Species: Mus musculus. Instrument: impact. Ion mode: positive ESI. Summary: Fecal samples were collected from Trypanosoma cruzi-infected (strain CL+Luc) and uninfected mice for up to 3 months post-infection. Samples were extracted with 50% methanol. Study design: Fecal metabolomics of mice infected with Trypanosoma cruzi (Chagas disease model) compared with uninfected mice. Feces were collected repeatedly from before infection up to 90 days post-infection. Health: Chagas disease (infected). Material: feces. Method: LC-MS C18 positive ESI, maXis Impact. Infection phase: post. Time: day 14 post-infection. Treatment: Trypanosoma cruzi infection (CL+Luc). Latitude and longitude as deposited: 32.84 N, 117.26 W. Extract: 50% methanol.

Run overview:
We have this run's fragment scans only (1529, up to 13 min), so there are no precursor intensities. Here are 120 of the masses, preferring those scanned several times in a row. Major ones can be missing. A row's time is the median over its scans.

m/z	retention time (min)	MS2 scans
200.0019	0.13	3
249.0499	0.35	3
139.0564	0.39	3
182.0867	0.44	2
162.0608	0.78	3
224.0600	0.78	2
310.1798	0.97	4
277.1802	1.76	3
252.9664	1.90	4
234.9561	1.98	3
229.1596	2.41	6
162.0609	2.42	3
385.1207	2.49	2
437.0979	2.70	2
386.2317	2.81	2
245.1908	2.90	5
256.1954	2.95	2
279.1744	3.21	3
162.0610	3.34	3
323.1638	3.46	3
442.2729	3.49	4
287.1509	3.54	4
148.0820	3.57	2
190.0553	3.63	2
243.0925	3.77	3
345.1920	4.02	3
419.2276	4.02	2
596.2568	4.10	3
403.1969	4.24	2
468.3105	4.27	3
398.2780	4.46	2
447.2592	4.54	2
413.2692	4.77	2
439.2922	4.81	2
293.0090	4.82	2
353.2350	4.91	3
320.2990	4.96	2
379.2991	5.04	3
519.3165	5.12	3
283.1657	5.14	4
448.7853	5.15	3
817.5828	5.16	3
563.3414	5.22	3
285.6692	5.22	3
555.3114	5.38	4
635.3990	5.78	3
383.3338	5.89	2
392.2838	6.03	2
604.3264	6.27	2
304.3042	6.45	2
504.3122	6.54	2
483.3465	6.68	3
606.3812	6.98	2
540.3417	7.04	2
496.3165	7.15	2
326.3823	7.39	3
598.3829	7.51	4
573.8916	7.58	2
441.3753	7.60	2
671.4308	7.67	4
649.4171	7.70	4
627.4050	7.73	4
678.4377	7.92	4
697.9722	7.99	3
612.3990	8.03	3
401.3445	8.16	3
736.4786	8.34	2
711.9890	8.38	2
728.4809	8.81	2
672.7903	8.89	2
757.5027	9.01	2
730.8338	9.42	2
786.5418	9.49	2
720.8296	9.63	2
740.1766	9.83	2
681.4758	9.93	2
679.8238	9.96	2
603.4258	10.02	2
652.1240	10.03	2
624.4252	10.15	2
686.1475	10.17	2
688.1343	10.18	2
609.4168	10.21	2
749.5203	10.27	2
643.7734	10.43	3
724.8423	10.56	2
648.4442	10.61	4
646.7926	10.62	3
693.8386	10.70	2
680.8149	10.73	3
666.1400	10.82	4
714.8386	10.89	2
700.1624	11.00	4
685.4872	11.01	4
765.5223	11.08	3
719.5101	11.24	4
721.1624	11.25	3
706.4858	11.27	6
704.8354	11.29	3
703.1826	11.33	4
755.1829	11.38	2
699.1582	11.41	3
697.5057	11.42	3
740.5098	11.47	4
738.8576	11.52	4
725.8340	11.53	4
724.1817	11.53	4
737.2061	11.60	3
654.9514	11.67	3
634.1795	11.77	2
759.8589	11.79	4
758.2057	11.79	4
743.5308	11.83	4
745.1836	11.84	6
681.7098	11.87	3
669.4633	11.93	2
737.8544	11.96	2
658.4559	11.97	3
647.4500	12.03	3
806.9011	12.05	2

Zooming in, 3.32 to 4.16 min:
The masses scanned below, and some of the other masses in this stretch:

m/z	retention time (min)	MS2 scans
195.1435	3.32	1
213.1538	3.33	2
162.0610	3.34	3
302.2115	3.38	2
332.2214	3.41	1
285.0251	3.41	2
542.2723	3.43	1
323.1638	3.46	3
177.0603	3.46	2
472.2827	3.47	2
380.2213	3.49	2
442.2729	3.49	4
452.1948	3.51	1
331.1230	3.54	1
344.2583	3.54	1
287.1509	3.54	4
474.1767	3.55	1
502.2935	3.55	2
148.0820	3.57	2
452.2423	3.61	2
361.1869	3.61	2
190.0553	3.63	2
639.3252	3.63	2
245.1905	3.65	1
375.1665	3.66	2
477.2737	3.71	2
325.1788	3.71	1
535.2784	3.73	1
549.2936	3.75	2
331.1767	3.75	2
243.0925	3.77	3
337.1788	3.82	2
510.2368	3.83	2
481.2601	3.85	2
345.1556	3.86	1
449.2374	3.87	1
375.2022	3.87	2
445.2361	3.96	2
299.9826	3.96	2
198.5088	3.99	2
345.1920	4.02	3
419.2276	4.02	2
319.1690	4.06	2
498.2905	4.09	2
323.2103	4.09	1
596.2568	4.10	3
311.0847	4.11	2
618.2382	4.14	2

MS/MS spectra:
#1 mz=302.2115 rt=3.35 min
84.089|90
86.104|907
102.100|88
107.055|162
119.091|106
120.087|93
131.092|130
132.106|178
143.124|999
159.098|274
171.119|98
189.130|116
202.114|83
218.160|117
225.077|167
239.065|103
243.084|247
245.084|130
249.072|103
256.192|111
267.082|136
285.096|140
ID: Best ion formula, uncertain: C14H28N3O4+. A better scan would help confirm this. Much of the strong signal is not assigned to this ion.

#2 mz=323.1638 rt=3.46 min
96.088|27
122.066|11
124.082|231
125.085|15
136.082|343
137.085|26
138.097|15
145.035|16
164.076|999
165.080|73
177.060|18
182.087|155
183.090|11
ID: Best ion formula, uncertain: C16H23N2O5+. Much of the strong signal is not assigned to this ion.

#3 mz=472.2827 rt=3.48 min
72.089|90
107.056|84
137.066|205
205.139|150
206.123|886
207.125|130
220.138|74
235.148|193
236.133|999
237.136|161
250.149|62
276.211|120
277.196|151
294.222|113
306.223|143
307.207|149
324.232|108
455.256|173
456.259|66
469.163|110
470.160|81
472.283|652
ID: Precursor loses NH3 to 455.256. Best ion formula, uncertain: C26H38N3O5+.
Structure candidates for C26H37N3O5 [M+H]+, most likely first: COc1cc(CCC(=O)NCCCN(CCCCN)C(=O)CCc2ccc(O)cc2)ccc1O (in silico) 0.07; COc1cc(CCC(=O)NCCCCNCCCNC(=O)CCc2ccc(O)cc2)ccc1O (in silico) 0.03; other 0.90

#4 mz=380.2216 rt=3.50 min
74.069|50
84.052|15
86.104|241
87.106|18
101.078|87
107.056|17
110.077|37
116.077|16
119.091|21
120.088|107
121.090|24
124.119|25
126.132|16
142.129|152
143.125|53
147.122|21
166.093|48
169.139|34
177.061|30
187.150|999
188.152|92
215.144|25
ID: Ion C19H30N3O5+, likely [M+H]+ of C19H29N3O5; structure open.
Structure candidates for C19H29N3O5 [M+H]+, most likely first: Thr-Leu-Phe, CC(C)CC(NC(=O)C(N)C(C)O)C(=O)NC(Cc1ccccc1)C(=O)O 0.12; Thr-Ile-Phe, CCC(C)C(NC(=O)C(N)C(C)O)C(=O)NC(Cc1ccccc1)C(=O)O 0.11; other 0.77

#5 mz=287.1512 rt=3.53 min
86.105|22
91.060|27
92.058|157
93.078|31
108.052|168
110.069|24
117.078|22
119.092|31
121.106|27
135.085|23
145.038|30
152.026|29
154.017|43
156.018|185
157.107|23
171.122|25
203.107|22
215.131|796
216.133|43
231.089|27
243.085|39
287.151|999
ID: Formula candidates: C15H19N4O2+, score 0.10.

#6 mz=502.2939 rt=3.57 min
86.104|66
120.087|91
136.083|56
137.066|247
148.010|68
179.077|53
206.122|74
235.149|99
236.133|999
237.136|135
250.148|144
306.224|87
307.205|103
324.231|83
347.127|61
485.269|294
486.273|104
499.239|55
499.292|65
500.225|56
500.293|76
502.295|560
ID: Precursor loses NH3 to 485.269. Ion C27H40N3O6+, likely [M+H]+ of C27H39N3O6; structure open.
Structure candidates for C27H39N3O6 [M+H]+, most likely first: COc1cc(CCC(=O)NCCCCNCCCNC(=O)CCc2ccc(O)c(OC)c2)ccc1O (in silico) 0.07; COc1cc(CCC(=O)NCCCCN(CCCN)C(=O)CCc2ccc(O)c(OC)c2)ccc1O (in silico) 0.04; COc1ccc(CCC(=O)NCCCCNCCCNC(=O)CCc2ccc(OC)c(O)c2)cc1O (in silico) 0.03; other 0.86

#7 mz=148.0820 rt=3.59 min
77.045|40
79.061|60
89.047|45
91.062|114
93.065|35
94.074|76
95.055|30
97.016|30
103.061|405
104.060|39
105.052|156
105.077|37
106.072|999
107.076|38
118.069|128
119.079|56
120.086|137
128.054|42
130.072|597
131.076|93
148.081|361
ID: Precursor loses H2O to 130.072, C2H2O to 106.072, CH3NO to 103.061.

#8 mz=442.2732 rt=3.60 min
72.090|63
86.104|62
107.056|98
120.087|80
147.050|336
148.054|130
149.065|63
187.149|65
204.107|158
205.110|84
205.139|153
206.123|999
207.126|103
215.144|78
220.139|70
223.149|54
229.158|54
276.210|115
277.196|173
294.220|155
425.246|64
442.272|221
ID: Best ion formula, uncertain: C25H36N3O4+. A better scan would help confirm this. Much of the strong signal is not assigned to this ion.

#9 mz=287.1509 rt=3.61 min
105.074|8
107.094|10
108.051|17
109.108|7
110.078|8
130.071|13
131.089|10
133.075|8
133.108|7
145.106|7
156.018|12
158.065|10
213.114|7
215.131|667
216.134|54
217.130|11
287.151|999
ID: Formula candidates: C14H23O6+, score 0.18; C15H19N4O2+, score 0.14.

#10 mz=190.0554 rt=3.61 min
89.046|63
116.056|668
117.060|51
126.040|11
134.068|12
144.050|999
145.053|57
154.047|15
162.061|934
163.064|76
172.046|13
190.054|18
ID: Precursor loses CO to 162.061, CH2O2 to 144.050.

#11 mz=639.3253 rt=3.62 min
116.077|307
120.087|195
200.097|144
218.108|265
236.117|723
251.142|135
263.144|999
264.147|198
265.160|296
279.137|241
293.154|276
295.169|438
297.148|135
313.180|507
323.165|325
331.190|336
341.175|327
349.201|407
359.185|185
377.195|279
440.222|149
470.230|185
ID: Best ion formula, uncertain: C30H47N4O11+.
Structure candidates for C30H46N4O11 [M+H]+, most likely first: CC(C)CC(NC(=O)C(NCC(=O)C(O)C(O)C(O)CO)C(C)O)C(=O)NC(Cc1ccccc1)C(=O)N1CCCC1C(=O)O (in silico) 0.14; other 0.86

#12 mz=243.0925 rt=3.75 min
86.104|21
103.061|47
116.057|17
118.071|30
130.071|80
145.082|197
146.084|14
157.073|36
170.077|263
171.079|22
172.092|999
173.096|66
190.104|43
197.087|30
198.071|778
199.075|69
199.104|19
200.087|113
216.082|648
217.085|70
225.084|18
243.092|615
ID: Precursor loses HCN to 216.082. Best ion formula, uncertain: C17H11N2+. May be an in-source fragment. Much of the strong signal is not assigned to this ion.

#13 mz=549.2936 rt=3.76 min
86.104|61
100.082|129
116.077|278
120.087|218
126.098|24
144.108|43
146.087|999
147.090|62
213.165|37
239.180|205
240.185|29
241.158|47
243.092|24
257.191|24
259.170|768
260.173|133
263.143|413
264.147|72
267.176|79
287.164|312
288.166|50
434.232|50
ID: Best ion formula, uncertain: C27H41N4O8+.

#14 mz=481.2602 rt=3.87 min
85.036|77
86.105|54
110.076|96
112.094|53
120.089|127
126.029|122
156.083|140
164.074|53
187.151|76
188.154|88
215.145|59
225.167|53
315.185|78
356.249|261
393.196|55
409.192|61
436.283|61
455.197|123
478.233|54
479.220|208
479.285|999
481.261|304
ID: Ion formula C21H41N2O8S+; adduct and structure open. A better scan would help confirm this. Much of the strong signal is not assigned to this ion.

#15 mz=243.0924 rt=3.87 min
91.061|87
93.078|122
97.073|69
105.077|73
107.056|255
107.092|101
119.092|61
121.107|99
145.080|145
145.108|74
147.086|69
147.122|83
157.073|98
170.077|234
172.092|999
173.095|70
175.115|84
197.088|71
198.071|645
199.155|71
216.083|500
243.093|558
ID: Precursor loses HCN to 216.083. Best ion formula, uncertain: C17H11N2+. May be an in-source fragment. Much of the strong signal is not assigned to this ion.

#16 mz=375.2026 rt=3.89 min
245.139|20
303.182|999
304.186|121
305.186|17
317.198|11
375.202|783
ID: Ion C16H32NaO8+, likely [M+Na]+ of C16H32O8; structure open. Likely class: Carboxylic acids and derivatives. A better scan would help confirm this.
Structure candidates for C16H32O8 [M+Na]+, most likely first: CCCOCCOCCOCCOCCOCCOCCC(=O)O 0.08; CC(C)OCCOCCOCCOCCOCCOCCC(=O)O 0.06; other 0.86

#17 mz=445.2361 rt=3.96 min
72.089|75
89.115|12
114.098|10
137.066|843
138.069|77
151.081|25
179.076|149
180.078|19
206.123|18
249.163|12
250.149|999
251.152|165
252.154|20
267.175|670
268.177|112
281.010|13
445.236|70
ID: Tentatively JBIR-94, COc1cc(CCC(=O)NCCCCNC(=O)CCc2ccc(O)c(OC)c2)ccc1O (C24H32N2O6, [M+H]+).
Structure candidates for C24H32N2O6 [M+H]+, most likely first: JBIR-94, COc1cc(CCC(=O)NCCCCNC(=O)CCc2ccc(O)c(OC)c2)ccc1O 0.67; other 0.33

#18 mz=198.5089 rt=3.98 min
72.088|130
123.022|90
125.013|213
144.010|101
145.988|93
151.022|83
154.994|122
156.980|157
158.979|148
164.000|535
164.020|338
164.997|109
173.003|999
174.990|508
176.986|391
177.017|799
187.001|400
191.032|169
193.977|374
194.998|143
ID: Likely inorganic or metal-containing ion. A better scan would help confirm this.

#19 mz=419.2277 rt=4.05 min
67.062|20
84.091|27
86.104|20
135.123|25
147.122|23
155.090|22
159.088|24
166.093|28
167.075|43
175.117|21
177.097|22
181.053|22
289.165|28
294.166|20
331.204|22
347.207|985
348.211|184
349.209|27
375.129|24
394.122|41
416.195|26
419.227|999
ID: Formula candidates: C22H29F2N4O2+, score 0.75. The first would be C22H28F2N4O2 as [M+H]+.

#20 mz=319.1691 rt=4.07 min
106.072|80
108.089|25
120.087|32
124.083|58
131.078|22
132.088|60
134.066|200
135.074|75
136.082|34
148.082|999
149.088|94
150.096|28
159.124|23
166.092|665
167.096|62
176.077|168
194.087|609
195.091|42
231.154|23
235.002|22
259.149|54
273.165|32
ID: Ion formula C17H23N2O4+; adduct and structure open. A better scan would help confirm this. Much of the strong signal is not assigned to this ion.

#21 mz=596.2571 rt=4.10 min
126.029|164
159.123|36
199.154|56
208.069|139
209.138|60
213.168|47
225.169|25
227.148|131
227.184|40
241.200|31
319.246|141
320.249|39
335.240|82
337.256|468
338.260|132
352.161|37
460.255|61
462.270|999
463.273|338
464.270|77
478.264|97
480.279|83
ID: [M+H]+ of C26H45NO10S2; a weak lead is 3-Sulfocholyltaurine, CC(CCC(=O)NCCS(=O)(=O)O)C1CCC2C3C(O)CC4CC(OS(=O)(=O)O)CCC4(C)C3CC(O)C12C or something close to it.
Structure candidates for C26H45NO10S2 [M+H]+, most likely first: 3-Sulfocholyltaurine, CC(CCC(=O)NCCS(=O)(=O)O)C1CCC2C3C(O)CC4CC(OS(=O)(=O)O)CCC4(C)C3CC(O)C12C 0.40; CC(CCC(=O)NCCS(=O)(=O)O)C1CCC2C3C(OS(=O)(=O)O)CC4CC(O)CCC4(C)C3CC(O)C12C 0.13; CC(CCC(=O)NCCS(=O)(=O)O)C1CCC2C3C(OS(=O)(=O)O)C(O)C4CC(O)CCC4(C)C3CCC12C 0.06; other 0.41

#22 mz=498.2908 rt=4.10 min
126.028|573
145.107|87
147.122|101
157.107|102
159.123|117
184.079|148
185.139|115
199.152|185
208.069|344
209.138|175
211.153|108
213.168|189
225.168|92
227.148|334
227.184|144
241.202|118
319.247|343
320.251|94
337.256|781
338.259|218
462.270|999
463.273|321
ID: Precursor loses 2 H2O to 462.270. Tentatively Taurocholic acid, CC(CCC(=O)NCCS(=O)(=O)O)C1CCC2C3C(O)CC4CC(O)CCC4(C)C3CC(O)C12C (C26H45NO7S, [M+H-H2O]+).
Structure candidates for C26H45NO7S [M+H-H2O]+, most likely first: Taurocholic acid, CC(CCC(=O)NCCS(=O)(=O)O)C1CCC2C3C(O)CC4CC(O)CCC4(C)C3CC(O)C12C 0.62; CC(CCC(=O)NCCS(=O)(=O)O)C1CCC2(O)C3C(O)CC4CC(O)CCC4(C)C3CCC12C 0.07; CC(CCC(=O)NCCS(=O)(=O)O)C1CCC2C3(O)CCC4CC(O)CCC4(C)C3CC(O)C12C 0.03; other 0.28

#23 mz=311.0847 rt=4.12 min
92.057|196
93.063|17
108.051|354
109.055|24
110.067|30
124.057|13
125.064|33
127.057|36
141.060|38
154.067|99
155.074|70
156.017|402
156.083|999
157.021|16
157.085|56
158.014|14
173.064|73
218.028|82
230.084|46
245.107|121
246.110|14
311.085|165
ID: [M+H]+ of C12H14N4O4S, probably Sulfadimethoxine, COc1cc(NS(=O)(=O)c2ccc(N)cc2)nc(OC)n1.
Structure candidates for C12H14N4O4S [M+H]+, most likely first: Sulfadimethoxine, COc1cc(NS(=O)(=O)c2ccc(N)cc2)nc(OC)n1 0.80; Sulfadoxine, COc1ncnc(NS(=O)(=O)c2ccc(N)cc2)c1OC 0.08; sulphamoprine, COc1cc(OC)nc(NS(=O)(=O)c2ccc(N)cc2)n1 0.07; other 0.05

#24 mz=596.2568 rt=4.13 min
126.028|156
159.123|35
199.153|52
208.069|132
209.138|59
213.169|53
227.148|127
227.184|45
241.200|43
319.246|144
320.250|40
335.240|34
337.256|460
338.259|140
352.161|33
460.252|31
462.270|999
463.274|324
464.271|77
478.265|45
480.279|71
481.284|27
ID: [M+H]+ of C26H45NO10S2; a weak lead is 3-Sulfocholyltaurine, CC(CCC(=O)NCCS(=O)(=O)O)C1CCC2C3C(O)CC4CC(OS(=O)(=O)O)CCC4(C)C3CC(O)C12C or something close to it. Likely class: Steroids and steroid derivatives.
Structure candidates for C26H45NO10S2 [M+H]+, most likely first: 3-Sulfocholyltaurine, CC(CCC(=O)NCCS(=O)(=O)O)C1CCC2C3C(O)CC4CC(OS(=O)(=O)O)CCC4(C)C3CC(O)C12C 0.40; CC(CCC(=O)NCCS(=O)(=O)O)C1CCC2C3C(OS(=O)(=O)O)CC4CC(O)CCC4(C)C3CC(O)C12C 0.13; CC(CCC(=O)NCCS(=O)(=O)O)C1CCC2C3C(OS(=O)(=O)O)C(O)C4CC(O)CCC4(C)C3CCC12C 0.06; other 0.41

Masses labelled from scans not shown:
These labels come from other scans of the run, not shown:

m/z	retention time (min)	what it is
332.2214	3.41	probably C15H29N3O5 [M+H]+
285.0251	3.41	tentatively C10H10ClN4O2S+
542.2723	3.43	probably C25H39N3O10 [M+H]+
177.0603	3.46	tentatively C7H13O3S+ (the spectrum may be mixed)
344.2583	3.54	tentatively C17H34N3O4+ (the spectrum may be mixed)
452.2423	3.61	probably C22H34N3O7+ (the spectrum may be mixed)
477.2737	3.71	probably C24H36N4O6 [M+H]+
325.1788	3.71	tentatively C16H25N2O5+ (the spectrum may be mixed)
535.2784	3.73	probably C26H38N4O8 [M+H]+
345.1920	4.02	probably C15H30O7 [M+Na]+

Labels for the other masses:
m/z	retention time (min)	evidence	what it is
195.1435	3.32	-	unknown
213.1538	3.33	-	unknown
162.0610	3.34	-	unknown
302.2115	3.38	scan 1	tentatively C14H28N3O4+ (the spectrum may be mixed)
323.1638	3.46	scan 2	tentatively C16H23N2O5+ (the spectrum may be mixed)
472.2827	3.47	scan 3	tentatively C26H38N3O5+
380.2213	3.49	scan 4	probably C19H29N3O5 [M+H]+
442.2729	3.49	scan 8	tentatively C25H36N3O4+ (the spectrum may be mixed)
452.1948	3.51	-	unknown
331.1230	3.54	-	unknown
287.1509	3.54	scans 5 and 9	unknown
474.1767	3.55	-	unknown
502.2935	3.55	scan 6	probably C27H39N3O6 [M+H]+
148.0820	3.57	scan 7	unknown
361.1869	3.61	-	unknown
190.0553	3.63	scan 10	unknown
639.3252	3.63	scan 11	tentatively C30H47N4O11+
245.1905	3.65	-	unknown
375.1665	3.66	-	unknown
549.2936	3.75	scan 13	tentatively C27H41N4O8+
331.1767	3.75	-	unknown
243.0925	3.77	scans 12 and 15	tentatively C17H11N2+ (the spectrum may be mixed)
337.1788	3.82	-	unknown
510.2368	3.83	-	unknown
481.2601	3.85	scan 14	probably C21H41N2O8S+ (the spectrum may be mixed)
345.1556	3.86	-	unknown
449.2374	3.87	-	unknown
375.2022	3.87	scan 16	probably C16H32O8 [M+Na]+
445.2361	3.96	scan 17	tentatively JBIR-94, C24H32N2O6 [M+H]+
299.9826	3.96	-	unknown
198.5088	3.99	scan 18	probably an inorganic or metal-containing ion
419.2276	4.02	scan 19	unknown
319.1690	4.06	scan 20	probably C17H23N2O4+ (the spectrum may be mixed)
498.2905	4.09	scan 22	tentatively Taurocholic acid, C26H45NO7S [M+H-H2O]+
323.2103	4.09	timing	probably [M+H]+ of the molecule that gives 345.1920 (C15H30O7)
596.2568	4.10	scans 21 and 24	tentatively 3-Sulfocholyltaurine or an isomer, C26H45NO10S2 [M+H]+
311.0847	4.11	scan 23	likely Sulfadimethoxine, C12H14N4O4S [M+H]+, often an added standard
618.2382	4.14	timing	probably [M+Na]+ of the molecule that gives 596.2568 (tentatively 3-Sulfocholyltaurine or an isomer)

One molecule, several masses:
- At 4.02 min, 2 masses probably come from one molecule, C15H30O7: 345.1920 [M+Na]+ and 323.2103 [M+H]+.
- At 4.10 min, 2 masses probably come from one molecule, tentatively 3-Sulfocholyltaurine or an isomer (C26H45NO10S2): 596.2568 [M+H]+ and 618.2382 [M+Na]+.